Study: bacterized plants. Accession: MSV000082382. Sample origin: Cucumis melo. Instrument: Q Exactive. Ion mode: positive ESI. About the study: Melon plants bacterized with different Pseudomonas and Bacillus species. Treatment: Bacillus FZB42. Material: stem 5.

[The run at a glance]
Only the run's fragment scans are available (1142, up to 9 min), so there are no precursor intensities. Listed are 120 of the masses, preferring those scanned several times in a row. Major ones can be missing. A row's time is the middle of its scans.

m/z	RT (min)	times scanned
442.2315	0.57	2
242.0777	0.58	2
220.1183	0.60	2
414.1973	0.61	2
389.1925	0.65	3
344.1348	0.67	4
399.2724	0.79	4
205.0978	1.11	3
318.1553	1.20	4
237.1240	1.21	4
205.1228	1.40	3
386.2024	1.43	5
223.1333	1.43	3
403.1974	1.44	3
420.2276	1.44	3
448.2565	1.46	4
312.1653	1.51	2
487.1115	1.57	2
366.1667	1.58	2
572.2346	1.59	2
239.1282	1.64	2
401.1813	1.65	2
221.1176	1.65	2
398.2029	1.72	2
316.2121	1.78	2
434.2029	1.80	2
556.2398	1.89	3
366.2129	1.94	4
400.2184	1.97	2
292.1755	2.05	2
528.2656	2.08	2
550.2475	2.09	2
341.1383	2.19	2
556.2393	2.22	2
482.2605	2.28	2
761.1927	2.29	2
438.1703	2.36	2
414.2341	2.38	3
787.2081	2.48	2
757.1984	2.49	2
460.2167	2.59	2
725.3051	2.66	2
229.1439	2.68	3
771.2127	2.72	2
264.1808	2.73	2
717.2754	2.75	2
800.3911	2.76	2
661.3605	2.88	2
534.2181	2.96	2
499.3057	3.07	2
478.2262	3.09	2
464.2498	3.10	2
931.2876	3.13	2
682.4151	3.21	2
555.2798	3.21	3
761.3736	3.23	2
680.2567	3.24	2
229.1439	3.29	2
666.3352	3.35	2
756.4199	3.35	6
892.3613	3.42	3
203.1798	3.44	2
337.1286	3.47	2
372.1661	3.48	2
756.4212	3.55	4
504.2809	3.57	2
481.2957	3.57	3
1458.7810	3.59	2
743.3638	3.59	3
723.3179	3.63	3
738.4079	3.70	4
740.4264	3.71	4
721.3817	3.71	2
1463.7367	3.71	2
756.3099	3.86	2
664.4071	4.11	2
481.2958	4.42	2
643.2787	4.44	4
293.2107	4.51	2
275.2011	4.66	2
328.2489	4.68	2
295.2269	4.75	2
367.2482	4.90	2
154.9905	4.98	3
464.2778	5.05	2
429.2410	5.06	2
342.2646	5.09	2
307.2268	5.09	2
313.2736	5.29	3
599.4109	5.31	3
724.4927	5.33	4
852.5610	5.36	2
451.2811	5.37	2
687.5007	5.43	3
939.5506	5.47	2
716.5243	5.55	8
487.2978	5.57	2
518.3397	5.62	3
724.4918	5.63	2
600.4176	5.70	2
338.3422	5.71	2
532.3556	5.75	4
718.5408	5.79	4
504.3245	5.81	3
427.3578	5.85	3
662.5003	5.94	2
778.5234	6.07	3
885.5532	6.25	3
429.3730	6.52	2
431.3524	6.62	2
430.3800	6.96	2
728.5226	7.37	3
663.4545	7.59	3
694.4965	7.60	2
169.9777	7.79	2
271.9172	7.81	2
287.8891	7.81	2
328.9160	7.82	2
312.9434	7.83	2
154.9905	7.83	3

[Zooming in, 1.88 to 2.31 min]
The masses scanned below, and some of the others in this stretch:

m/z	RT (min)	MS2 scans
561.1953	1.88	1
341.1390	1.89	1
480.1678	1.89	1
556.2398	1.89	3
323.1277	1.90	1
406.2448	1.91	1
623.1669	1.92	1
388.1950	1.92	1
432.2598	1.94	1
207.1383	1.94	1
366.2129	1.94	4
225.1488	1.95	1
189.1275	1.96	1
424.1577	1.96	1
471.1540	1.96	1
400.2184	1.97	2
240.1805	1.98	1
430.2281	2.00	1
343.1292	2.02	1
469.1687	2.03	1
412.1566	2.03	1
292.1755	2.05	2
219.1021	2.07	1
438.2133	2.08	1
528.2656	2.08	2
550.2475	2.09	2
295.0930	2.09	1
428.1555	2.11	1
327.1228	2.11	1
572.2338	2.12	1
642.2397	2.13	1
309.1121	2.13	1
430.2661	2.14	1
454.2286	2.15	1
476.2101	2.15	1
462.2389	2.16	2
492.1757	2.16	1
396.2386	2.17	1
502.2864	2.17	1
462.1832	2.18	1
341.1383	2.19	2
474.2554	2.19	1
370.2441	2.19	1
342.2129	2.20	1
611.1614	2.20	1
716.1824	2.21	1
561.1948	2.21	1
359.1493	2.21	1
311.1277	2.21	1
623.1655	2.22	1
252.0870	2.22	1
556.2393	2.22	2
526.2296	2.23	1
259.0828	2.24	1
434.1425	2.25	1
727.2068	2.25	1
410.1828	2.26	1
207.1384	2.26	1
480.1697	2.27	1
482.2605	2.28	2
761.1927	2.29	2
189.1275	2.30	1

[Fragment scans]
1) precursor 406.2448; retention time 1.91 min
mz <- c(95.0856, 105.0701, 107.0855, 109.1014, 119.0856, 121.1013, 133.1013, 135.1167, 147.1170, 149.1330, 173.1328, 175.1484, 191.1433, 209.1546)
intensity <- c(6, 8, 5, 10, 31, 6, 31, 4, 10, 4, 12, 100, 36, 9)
Ion C19H36NO8+, likely [M+NH4]+ of C19H32O8; structure open. Confidence 0.98.
Peaks:
209.1546 = C13H21O2+
191.1433 = C13H19O+
175.1484 = C13H19+
173.1328 = C13H17+
149.1330 = C11H17+
147.1170 = C11H15+
135.1167 = C10H15+
133.1013 = C10H13+
121.1013 = C9H13+
119.0856 = C9H11+
109.1014 = C8H13+
107.0855 = C8H11+
105.0701 = C8H9+
95.0856 = C7H11+

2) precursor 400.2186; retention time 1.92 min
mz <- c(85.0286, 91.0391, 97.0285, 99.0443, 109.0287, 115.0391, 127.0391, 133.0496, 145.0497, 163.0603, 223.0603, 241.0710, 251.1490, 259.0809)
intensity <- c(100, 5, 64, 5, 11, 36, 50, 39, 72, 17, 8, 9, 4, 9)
Ion C16H34NO10+, likely [M+NH4]+ of C16H30O10; structure open. Confidence 1.00. Likely class: Fatty Acyls.
Ranked candidates for C16H30O10 [M+NH4]+:
CC(C)CCOC1OC(COC2OCC(O)C(O)C2O)C(O)C(O)C1O 0.13
CCCCCOC1OC(COC2OCC(O)C(O)C2O)C(O)C(O)C1O (in silico) 0.07
other 0.80
Peaks:
251.1490 = C11H23O6+
163.0603 = C6H11O5+
145.0497 = C6H9O4+
133.0496 = C5H9O4+
127.0391 = C6H7O3+
115.0391 = C5H7O3+
109.0287 = C6H5O2+
99.0443 = C5H7O2+
97.0285 = C5H5O2+
91.0391 = C3H7O3+
85.0286 = C4H5O2+

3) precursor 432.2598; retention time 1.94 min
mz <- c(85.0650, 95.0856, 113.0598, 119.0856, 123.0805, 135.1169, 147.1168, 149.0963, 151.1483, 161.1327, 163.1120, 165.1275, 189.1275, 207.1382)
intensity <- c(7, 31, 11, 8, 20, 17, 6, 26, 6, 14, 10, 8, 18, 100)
Ion C21H38NO8+, likely [M+NH4]+ of C21H34O8; structure open. Confidence 0.95.
Peaks:
207.1382 = C13H19O2+
189.1275 = C13H17O+
165.1275 = C11H17O+
163.1120 = C11H15O+
161.1327 = C12H17+
151.1483 = C11H19+
149.0963 = C10H13O+
147.1168 = C11H15+
135.1169 = C10H15+
123.0805 = C8H11O+
119.0856 = C9H11+
113.0598 = C6H9O2+
95.0856 = C7H11+
85.0650 = C5H9O+

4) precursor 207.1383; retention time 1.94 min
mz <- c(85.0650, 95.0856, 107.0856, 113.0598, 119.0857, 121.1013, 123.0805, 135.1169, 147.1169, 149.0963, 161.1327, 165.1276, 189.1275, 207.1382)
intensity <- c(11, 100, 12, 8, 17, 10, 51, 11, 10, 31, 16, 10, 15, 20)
Composition C13H19O2+; not identified further. Confidence 1.00.
Peaks:
207.1382 = C13H19O2+ precursor
189.1275 = C13H17O+ (H2O lost)
165.1276 = C11H17O+ (C2H2O lost)
161.1327 = C12H17+ (CH2O2 lost)
149.0963 = C10H13O+ (C3H6O lost)
147.1169 = C11H15+ (C2H4O2 lost)
135.1169 = C10H15+ (C3H4O2 lost)
123.0805 = C8H11O+ (C5H8O lost)
121.1013 = C9H13+ (C4H6O2 lost)
119.0857 = C9H11+ (C4H8O2 lost)
113.0598 = C6H9O2+ (C7H10 lost)
107.0856 = C8H11+
95.0856 = C7H11+
85.0650 = C5H9O+

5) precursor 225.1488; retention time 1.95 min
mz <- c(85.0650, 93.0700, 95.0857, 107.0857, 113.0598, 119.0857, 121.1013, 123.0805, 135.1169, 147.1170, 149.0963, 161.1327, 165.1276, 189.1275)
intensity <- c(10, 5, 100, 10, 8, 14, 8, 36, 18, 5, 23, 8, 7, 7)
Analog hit: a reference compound | CC(=O)CCCCC(=O)CCCCC(=O)O | [M+H-H2O]+ | delta +14.0157 | +CH2. 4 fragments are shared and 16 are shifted. Ion formula C13H21O3+. The scaffold is a hypothesis.
Peaks:
189.1275 = C13H17O+ (2 H2O lost)
165.1276 = C11H17O+ (C2H4O2 lost)
161.1327 = C12H17+ (CH2O2 + H2O lost)
149.0963 = C10H13O+ (C3H8O2 lost)
147.1170 = C11H15+ (C2H6O3 lost)
135.1169 = C10H15+ (C3H6O3 lost)
123.0805 = C8H11O+
121.1013 = C9H13+
119.0857 = C9H11+
107.0857 = C8H11+
95.0857 = C7H11+
93.0700 = C7H9+
85.0650 = C5H9O+

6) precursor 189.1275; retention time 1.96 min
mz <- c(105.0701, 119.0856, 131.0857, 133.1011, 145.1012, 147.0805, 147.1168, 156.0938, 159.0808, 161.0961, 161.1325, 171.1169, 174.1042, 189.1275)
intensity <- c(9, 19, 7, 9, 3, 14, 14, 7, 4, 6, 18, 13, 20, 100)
Composition C13H17O+; not identified further. Confidence 1.00.
Peaks:
189.1275 = C13H17O+ precursor
174.1042 = C12H14O+•
171.1169 = C13H15+ (H2O lost)
161.1325 = C12H17+ (CO lost)
161.0961 = C11H13O+ (C2H4 lost)
159.0808 = C11H11O+ (C2H6 lost)
156.0938 = C12H12+•
147.1168 = C11H15+ (C2H2O lost)
147.0805 = C10H11O+ (C3H6 lost)
145.1012 = C11H13+ (C2H4O lost)
133.1011 = C10H13+ (C3H4O lost)
131.0857 = C10H11+ (C3H6O lost)
119.0856 = C9H11+ (C4H6O lost)
105.0701 = C8H9+ (C5H8O lost)

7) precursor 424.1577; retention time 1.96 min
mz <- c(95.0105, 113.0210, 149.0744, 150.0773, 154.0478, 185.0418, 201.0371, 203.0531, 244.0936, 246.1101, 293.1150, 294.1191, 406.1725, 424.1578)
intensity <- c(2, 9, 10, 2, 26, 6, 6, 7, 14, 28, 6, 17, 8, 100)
Precursor loses C6H12O6 to 244.0936.

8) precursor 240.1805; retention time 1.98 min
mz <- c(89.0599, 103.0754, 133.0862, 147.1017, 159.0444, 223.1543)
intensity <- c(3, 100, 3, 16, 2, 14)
Tetraglyme, COCCOCCOCCOCCOC; C10H22O5, [M+NH4]+. No standard was run. Confidence 0.97. Likely class: Organooxygen compounds.
Ranked candidates for C10H22O5 [M+NH4]+:
Tetraglyme, COCCOCCOCCOCCOC 0.97
other 0.03
Peaks:
223.1543 = C10H23O5+ (NH3 lost)
147.1017 = C7H15O3+ from *CCOCCOCCOC
103.0754 = C5H11O2+ from *CCOCCOC

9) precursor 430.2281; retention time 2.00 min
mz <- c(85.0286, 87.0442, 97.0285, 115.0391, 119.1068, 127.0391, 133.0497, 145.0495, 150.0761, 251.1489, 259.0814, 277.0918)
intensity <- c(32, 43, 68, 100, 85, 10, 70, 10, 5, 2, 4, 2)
Ion C17H36NO11+, likely [M+NH4]+ of C17H32O11; structure open. Confidence 0.97.
Peaks:
150.0761 = C5H12NO4+
145.0495 = C6H9O4+
133.0497 = C5H9O4+
127.0391 = C6H7O3+
119.1068 = C6H15O2+
115.0391 = C5H7O3+
97.0285 = C5H5O2+
87.0442 = C4H7O2+
85.0286 = C4H5O2+

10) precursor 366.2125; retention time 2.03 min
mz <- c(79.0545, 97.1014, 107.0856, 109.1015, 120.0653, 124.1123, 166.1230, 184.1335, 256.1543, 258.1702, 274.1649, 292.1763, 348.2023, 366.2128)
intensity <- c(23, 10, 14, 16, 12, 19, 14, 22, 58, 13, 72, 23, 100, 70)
Composition C16H32NO8+; not identified further. Confidence 0.98.
Peaks:
366.2128 = C16H32NO8+ precursor
348.2023 = C16H30NO7+ (H2O lost)
292.1763 = C13H26NO6+ (C3H6O2 lost)
274.1649 = C13H24NO5+ (C3H8O3 lost)
258.1702 = C13H24NO4+
256.1543 = C13H22NO4+
184.1335 = C10H18NO2+
166.1230 = C10H16NO+
124.1123 = C8H14N+
120.0653 = C4H10NO3+
109.1015 = C8H13+
107.0856 = C8H11+
97.1014 = C7H13+
79.0545 = C6H7+

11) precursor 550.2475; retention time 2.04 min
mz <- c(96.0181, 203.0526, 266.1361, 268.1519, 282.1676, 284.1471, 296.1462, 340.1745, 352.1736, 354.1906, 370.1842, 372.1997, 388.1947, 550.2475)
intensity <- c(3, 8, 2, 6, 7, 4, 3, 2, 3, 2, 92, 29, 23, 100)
Ion C22H41NNaO13+, likely [M+Na]+ of C22H41NO13; structure open. Confidence 0.75.
Peaks:
550.2475 = C22H41NNaO13+ precursor
388.1947 = C16H31NNaO8+
372.1997 = C16H31NNaO7+
370.1842 = C16H29NNaO7+
282.1676 = C13H25NNaO4+
268.1519 = C12H23NNaO4+
203.0526 = C6H12NaO6+

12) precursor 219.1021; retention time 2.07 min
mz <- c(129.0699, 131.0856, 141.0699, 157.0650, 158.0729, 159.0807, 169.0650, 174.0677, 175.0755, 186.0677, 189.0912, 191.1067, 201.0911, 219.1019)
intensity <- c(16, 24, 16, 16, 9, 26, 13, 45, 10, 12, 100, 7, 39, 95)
Composition C13H15O3+; not identified further. Confidence 1.00.
Peaks:
219.1019 = C13H15O3+ precursor
201.0911 = C13H13O2+ (H2O lost)
191.1067 = C12H15O2+ (CO lost)
189.0912 = C12H13O2+ (CH2O lost)
186.0677 = C12H10O2+•
175.0755 = C11H11O2+ (C2H4O lost)
174.0677 = C11H10O2+•
169.0650 = C12H9O+
159.0807 = C11H11O+ (C2H4O2 lost)
157.0650 = C11H9O+ (C2H6O2 lost)
141.0699 = C11H9+ (C2H6O3 lost)
131.0856 = C10H11+ (C3H4O3 lost)
129.0699 = C10H9+ (C3H6O3 lost)

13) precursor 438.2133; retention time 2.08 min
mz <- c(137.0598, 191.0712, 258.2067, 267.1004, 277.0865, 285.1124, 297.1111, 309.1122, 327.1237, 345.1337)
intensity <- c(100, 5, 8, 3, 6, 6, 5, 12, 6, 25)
Ion C22H32NO8+, likely [M+NH4]+ of C22H28O8; structure open. Confidence 0.94.
Peaks:
345.1337 = C19H21O6+
327.1237 = C19H19O5+
309.1122 = C19H17O4+
258.2067 = C14H28NO3+
191.0712 = C11H11O3+
137.0598 = C8H9O2+

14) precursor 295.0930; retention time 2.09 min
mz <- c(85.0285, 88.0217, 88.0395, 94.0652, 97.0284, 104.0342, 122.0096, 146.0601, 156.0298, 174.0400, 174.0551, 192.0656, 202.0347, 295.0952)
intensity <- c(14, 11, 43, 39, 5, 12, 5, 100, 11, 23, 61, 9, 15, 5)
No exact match. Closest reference: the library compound, CC(=O)NC(CC(=O)c1ccccc1N)C(=O)O ([M+H]+ 251.1026), shifted by +43.9898 (+CO2). 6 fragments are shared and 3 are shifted. Formula C13H14N2O6, [M+H]+. Suggests a carboxyl group added. Treat the relationship as a lead only.
Peaks:
295.0952 = C13H15N2O6+ precursor
202.0347 = C7H8NO6+ (C6H7N lost)
192.0656 = C10H10NO3+
174.0551 = C10H8NO2+
174.0400 = C6H8NO5+
146.0601 = C9H8NO+
104.0342 = C3H6NO3+
94.0652 = C6H8N+
88.0395 = C3H6NO2+

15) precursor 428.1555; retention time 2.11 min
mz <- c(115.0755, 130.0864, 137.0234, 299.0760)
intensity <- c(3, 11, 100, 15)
Composition C19H26NO10+; not identified further. Confidence 0.98.
Peaks:
299.0760 = C13H15O8+
137.0234 = C7H5O3+
130.0864 = C6H12NO2+

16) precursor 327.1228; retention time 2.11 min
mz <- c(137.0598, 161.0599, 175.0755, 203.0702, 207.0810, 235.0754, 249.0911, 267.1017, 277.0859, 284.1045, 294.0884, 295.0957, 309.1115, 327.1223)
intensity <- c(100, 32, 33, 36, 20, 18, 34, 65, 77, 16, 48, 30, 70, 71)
Composition C19H19O5+; not identified further. Confidence 1.00.
Ranked candidates for C19H18O5 [M+H]+:
COc1cc(C2Cc3cc(C=CC=O)cc(OC)c3O2)ccc1O 0.23
COc1cc(C=Cc2cc(O)c(OC)cc2C=CC=O)ccc1O (in silico) 0.04
COc1cc(-c2cc(C)c(-c3ccc(O)c(OC)c3)o2)ccc1O 0.03
other 0.70
Peaks:
327.1223 = C19H19O5+ precursor
309.1115 = C19H17O4+ (H2O lost)
295.0957 = C18H15O4+ (CH4O lost)
294.0884 = C18H14O4+•
284.1045 = C17H16O4+•
277.0859 = C18H13O3+
267.1017 = C17H15O3+ (C2H4O2 lost)
249.0911 = C17H13O2+ (C2H6O3 lost)
235.0754 = C16H11O2+ (C3H8O3 lost)
207.0810 = C15H11O+
203.0702 = C12H11O3+
175.0755 = C11H11O2+
161.0599 = C10H9O2+
137.0598 = C8H9O2+

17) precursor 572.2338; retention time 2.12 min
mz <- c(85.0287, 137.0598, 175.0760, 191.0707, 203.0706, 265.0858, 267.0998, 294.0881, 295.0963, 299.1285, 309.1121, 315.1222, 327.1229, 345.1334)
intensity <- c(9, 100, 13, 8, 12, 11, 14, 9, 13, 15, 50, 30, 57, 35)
Ion C26H38NO13+, likely [M+NH4]+ of C26H34O13; structure open. Confidence 0.97.
Ranked candidates for C26H34O13 [M+NH4]+:
COc1cc(C2OCC(O)(Cc3ccc(OC4OC(CO)C(O)C(O)C4O)c(OC)c3)C2(O)CO)ccc1O 0.06
COc1cc(CC2(O)COC(c3ccc(OC4OC(CO)C(O)C(O)C4O)c(OC)c3)C2(O)CO)ccc1O 0.04
other 0.90
Peaks:
345.1334 = C19H21O6+
315.1222 = C18H19O5+
309.1121 = C19H17O4+
299.1285 = C18H19O4+
295.0963 = C18H15O4+
265.0858 = C17H13O3+
203.0706 = C12H11O3+
191.0707 = C11H11O3+
175.0760 = C11H11O2+
137.0598 = C8H9O2+
85.0287 = C4H5O2+

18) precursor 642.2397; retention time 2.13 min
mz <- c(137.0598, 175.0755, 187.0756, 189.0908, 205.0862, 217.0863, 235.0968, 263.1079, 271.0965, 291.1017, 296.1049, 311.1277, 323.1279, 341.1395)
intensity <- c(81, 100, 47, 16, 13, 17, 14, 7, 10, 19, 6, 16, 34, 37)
Ion C29H40NO15+, likely [M+NH4]+ of C29H36O15; structure open. Confidence 0.99. Likely class: Lignan glycosides.
Peaks:
341.1395 = C20H21O5+
323.1279 = C20H19O4+
311.1277 = C19H19O4+
291.1017 = C19H15O3+
271.0965 = C16H15O4+
263.1079 = C18H15O2+
235.0968 = C13H15O4+
217.0863 = C13H13O3+
205.0862 = C12H13O3+
189.0908 = C12H13O2+
187.0756 = C12H11O2+
175.0755 = C11H11O2+
137.0598 = C8H9O2+

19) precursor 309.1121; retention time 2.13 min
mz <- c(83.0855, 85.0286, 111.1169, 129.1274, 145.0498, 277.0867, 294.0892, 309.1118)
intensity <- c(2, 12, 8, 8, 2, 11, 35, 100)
Best ion formula, uncertain: C19H17O4+. Confidence 0.60.
Peaks:
309.1118 = C19H17O4+ precursor
294.0892 = C18H14O4+•
277.0867 = C18H13O3+ (CH4O lost)
145.0498 = C6H9O4+
85.0286 = C4H5O2+

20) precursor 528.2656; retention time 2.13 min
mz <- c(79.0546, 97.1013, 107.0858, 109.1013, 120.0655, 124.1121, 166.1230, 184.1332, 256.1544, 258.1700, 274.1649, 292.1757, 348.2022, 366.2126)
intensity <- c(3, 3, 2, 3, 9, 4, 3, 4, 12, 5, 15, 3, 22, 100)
Elutes with scan 11, and the two masses fit one molecule, C22H41NO13, as [M+Na]+ there and [M+H]+ here. The ion is then C22H42NO13+.
Peaks:
366.2126 = C16H32NO8+
348.2022 = C16H30NO7+
274.1649 = C13H24NO5+
258.1700 = C13H24NO4+
256.1544 = C13H22NO4+
184.1332 = C10H18NO2+
120.0655 = C4H10NO3+

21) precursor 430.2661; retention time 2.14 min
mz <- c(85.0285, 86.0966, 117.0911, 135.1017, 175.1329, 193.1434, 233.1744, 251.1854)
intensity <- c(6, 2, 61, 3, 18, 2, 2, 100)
Ion C18H40NO10+, likely [M+NH4]+ of C18H36O10; structure open. Confidence 0.99.
Peaks:
251.1854 = C12H27O5+
175.1329 = C9H19O3+
117.0911 = C6H13O2+
85.0285 = C4H5O2+

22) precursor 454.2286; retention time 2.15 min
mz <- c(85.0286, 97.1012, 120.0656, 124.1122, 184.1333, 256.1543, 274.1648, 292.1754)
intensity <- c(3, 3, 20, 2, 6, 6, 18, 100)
Composition C19H36NO11+; not identified further. Confidence 0.93. Likely class: Fatty Acyls.
Peaks:
292.1754 = C13H26NO6+
274.1648 = C13H24NO5+
256.1543 = C13H22NO4+
184.1333 = C10H18NO2+
120.0656 = C4H10NO3+

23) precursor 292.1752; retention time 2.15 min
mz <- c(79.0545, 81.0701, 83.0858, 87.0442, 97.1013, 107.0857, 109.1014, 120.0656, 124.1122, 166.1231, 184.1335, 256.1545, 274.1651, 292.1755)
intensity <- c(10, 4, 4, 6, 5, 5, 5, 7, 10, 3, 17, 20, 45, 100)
Composition C13H26NO6+; not identified further. Confidence 0.99.
Peaks:
292.1755 = C13H26NO6+ precursor
274.1651 = C13H24NO5+ (H2O lost)
256.1545 = C13H22NO4+ (2 H2O lost)
184.1335 = C10H18NO2+
166.1231 = C10H16NO+
124.1122 = C8H14N+
120.0656 = C4H10NO3+
109.1014 = C8H13+
107.0857 = C8H11+
97.1013 = C7H13+
87.0442 = C4H7O2+
83.0858 = C6H11+
81.0701 = C6H9+
79.0545 = C6H7+

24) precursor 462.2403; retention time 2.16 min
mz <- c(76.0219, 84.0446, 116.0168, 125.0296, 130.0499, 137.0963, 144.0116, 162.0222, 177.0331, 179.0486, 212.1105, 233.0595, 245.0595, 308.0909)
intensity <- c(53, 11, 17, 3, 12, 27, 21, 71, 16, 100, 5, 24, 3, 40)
Fragments with one fitting formula: 137.0963 C9H13O+, 130.0499 C5H8NO3+, 84.0446 C4H6NO+.

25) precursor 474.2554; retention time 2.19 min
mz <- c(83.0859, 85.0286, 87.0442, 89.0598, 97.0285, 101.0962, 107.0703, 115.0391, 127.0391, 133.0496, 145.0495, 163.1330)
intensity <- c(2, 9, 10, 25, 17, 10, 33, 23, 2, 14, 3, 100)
Ion C19H40NO12+, likely [M+NH4]+ of C19H36O12; structure open. Confidence 1.00. Likely class: Organooxygen compounds.
Peaks:
163.1330 = C8H19O3+
133.0496 = C5H9O4+
115.0391 = C5H7O3+
107.0703 = C4H11O3+
101.0962 = C6H13O+
97.0285 = C5H5O2+
89.0598 = C4H9O2+
87.0442 = C4H7O2+
85.0286 = C4H5O2+

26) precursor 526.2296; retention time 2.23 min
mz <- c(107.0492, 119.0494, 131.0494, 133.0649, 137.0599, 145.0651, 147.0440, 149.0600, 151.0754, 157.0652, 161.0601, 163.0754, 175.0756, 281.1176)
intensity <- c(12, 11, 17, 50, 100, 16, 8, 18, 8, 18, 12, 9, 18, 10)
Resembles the [M+NH4]+ spectrum of a known compound (COc1ccc(C(OC2OC(CO)C(O)C(O)C2O)C(CO)Oc2ccc(C=CCO)cc2OC)cc1O, m/z 556.2389); the precursor differs by -CH2O. 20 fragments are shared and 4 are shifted. Likely C25H32O11, observed as [M+NH4]+. The formula is firmer than the structure.
Peaks:
175.0756 = C11H11O2+
163.0754 = C10H11O2+
161.0601 = C10H9O2+
157.0652 = C11H9O+
151.0754 = C9H11O2+
149.0600 = C9H9O2+
147.0440 = C9H7O2+
145.0651 = C10H9O+
137.0599 = C8H9O2+
133.0649 = C9H9O+
131.0494 = C9H7O+
119.0494 = C8H7O+
107.0492 = C7H7O+

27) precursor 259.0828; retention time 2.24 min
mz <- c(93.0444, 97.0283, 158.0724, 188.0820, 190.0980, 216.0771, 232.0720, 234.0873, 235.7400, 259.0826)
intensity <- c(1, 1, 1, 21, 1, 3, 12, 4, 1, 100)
Ion C12H11N4O3+, likely [M+H]+ of C12H10N4O3; structure open. Confidence 0.96. Likely class: Pteridines and derivatives.
Ranked candidates for C12H10N4O3 [M+H]+:
8-methoxy-7-methyl-1H-benzo[g]pteridine-2,4-dione, COc1cc2nc3[nH]c(=O)[nH]c(=O)c3nc2cc1C 0.09
11-hydroxylumichrome, Cc1cc2nc3[nH]c(=O)[nH]c(=O)c3nc2cc1CO 0.07
other 0.84
Peaks:
259.0826 = C12H11N4O3+ precursor
232.0720 = C11H10N3O3+ (HCN lost)
216.0771 = C11H10N3O2+ (HNCO lost)
188.0820 = C10H10N3O+ (C2HNO2 lost)

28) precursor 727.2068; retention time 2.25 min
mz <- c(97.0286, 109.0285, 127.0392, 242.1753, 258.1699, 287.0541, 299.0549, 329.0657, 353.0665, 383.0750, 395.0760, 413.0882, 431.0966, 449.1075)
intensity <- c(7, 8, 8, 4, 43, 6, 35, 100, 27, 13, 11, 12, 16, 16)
Ion C32H39O19+, likely [M+H]+ of C32H38O19; structure open. Confidence 0.97. Likely class: Flavonoids.
Peaks:
449.1075 = C21H21O11+
431.0966 = C21H19O10+
413.0882 = C21H17O9+
395.0760 = C21H15O8+
353.0665 = C19H13O7+
329.0657 = C17H13O7+
299.0549 = C16H11O6+
127.0392 = C6H7O3+
109.0285 = C6H5O2+
97.0286 = C5H5O2+

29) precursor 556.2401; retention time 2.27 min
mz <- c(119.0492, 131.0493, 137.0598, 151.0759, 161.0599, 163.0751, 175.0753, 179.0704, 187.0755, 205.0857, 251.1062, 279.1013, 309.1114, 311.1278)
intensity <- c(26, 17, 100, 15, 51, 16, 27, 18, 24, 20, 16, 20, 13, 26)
[M+NH4]+ of C26H34O12; a weak lead is COc1cc(C(OC2OC(CO)C(O)C(O)C2O)C(CO)Oc2ccc(C=CCO)cc2OC)ccc1O or something close to it. Confidence 0.53.
Peaks:
279.1013 = C18H15O3+
251.1062 = C17H15O2+
205.0857 = C12H13O3+
187.0755 = C12H11O2+
179.0704 = C10H11O3+
175.0753 = C11H11O2+
163.0751 = C10H11O2+
161.0599 = C10H9O2+
151.0759 = C9H11O2+
137.0598 = C8H9O2+
131.0493 = C9H7O+
119.0492 = C8H7O+

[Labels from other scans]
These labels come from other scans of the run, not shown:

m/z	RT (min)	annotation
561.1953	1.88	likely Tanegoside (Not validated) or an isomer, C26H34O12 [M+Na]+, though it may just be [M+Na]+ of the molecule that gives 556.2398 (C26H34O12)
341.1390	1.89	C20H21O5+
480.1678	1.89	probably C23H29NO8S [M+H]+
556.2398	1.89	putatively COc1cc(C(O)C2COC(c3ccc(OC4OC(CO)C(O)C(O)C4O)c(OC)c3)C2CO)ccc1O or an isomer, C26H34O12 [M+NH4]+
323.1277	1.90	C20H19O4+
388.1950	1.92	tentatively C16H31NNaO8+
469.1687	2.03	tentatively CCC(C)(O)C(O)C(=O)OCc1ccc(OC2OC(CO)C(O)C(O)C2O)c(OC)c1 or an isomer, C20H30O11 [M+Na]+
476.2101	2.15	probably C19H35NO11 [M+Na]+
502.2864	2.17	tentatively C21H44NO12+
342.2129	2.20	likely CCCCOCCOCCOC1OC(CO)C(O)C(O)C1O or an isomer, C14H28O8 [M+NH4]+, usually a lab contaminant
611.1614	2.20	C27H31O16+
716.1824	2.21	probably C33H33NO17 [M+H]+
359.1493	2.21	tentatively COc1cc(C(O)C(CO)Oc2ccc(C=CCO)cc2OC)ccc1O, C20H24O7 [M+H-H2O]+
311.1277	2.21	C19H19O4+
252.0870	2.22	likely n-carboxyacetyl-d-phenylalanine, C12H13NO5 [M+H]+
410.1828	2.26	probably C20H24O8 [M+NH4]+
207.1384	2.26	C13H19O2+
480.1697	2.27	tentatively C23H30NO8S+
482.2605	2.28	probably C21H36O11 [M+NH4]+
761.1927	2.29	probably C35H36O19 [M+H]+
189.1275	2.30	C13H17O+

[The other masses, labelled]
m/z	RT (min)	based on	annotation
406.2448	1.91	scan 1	probably C19H32O8 [M+NH4]+
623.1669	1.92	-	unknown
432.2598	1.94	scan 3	probably C21H34O8 [M+NH4]+
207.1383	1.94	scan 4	C13H19O2+
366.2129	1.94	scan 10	C16H32NO8+
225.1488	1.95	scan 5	C13H21O3+
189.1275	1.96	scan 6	C13H17O+
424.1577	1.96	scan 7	unknown
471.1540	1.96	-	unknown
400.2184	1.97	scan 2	probably C16H30O10 [M+NH4]+
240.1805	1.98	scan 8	Tetraglyme, C10H22O5 [M+NH4]+, usually a lab contaminant
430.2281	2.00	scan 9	probably C17H32O11 [M+NH4]+
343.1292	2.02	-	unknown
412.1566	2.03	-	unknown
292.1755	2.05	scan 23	C13H26NO6+
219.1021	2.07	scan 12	C13H15O3+
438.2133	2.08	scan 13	probably C22H28O8 [M+NH4]+
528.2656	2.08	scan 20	probably C22H41NO13 [M+H]+
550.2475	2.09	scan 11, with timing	probably [M+Na]+ of the molecule that gives 528.2656 (C22H41NO13)
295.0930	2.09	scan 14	probably C13H14N2O6 [M+H]+
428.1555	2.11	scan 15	C19H26NO10+
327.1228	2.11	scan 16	C19H19O5+
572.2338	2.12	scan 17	probably C26H34O13 [M+NH4]+
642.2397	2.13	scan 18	probably C29H36O15 [M+NH4]+
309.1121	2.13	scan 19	tentatively C19H17O4+
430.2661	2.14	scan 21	probably C18H36O10 [M+NH4]+
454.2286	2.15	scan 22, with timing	probably [M+H]+ of the molecule that gives 476.2101 (C19H35NO11)
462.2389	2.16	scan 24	unknown
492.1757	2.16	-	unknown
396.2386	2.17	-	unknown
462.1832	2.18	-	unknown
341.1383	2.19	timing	probably [M+H-2H2O]+ of the molecule that gives 359.1493 (tentatively COc1cc(C(O)C(CO)Oc2ccc(C=CCO)cc2OC)ccc1O)
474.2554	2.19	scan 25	probably C19H36O12 [M+NH4]+
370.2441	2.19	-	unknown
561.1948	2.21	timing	probably [M+Na]+ of the molecule that gives 556.2393 (C26H34O12)
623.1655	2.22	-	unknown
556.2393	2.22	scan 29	tentatively COc1cc(C(OC2OC(CO)C(O)C(O)C2O)C(CO)Oc2ccc(C=CCO)cc2OC)ccc1O or an isomer, C26H34O12 [M+NH4]+
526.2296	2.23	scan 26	probably C25H32O11 [M+NH4]+
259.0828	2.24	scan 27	probably C12H10N4O3 [M+H]+
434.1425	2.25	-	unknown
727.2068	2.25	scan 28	probably C32H38O19 [M+H]+

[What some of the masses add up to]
- At 2.08 min, 2 masses probably come from one molecule, C22H41NO13: 528.2656 [M+H]+ and 550.2475 [M+Na]+.
- At 2.15 min, 2 masses probably come from one molecule, C19H35NO11: 476.2101 [M+Na]+ and 454.2286 [M+H]+.
- At 2.21 min, 2 masses probably come from one molecule, tentatively COc1cc(C(O)C(CO)Oc2ccc(C=CCO)cc2OC)ccc1O (C20H24O7): 359.1493 [M+H-H2O]+ and 341.1383 [M+H-2H2O]+.
- At 2.22 min, 2 masses probably come from one molecule, tentatively COc1cc(C(OC2OC(CO)C(O)C(O)C2O)C(CO)Oc2ccc(C=CCO)cc2OC)ccc1O or an isomer (C26H34O12): 556.2393 [M+NH4]+ and 561.1948 [M+Na]+.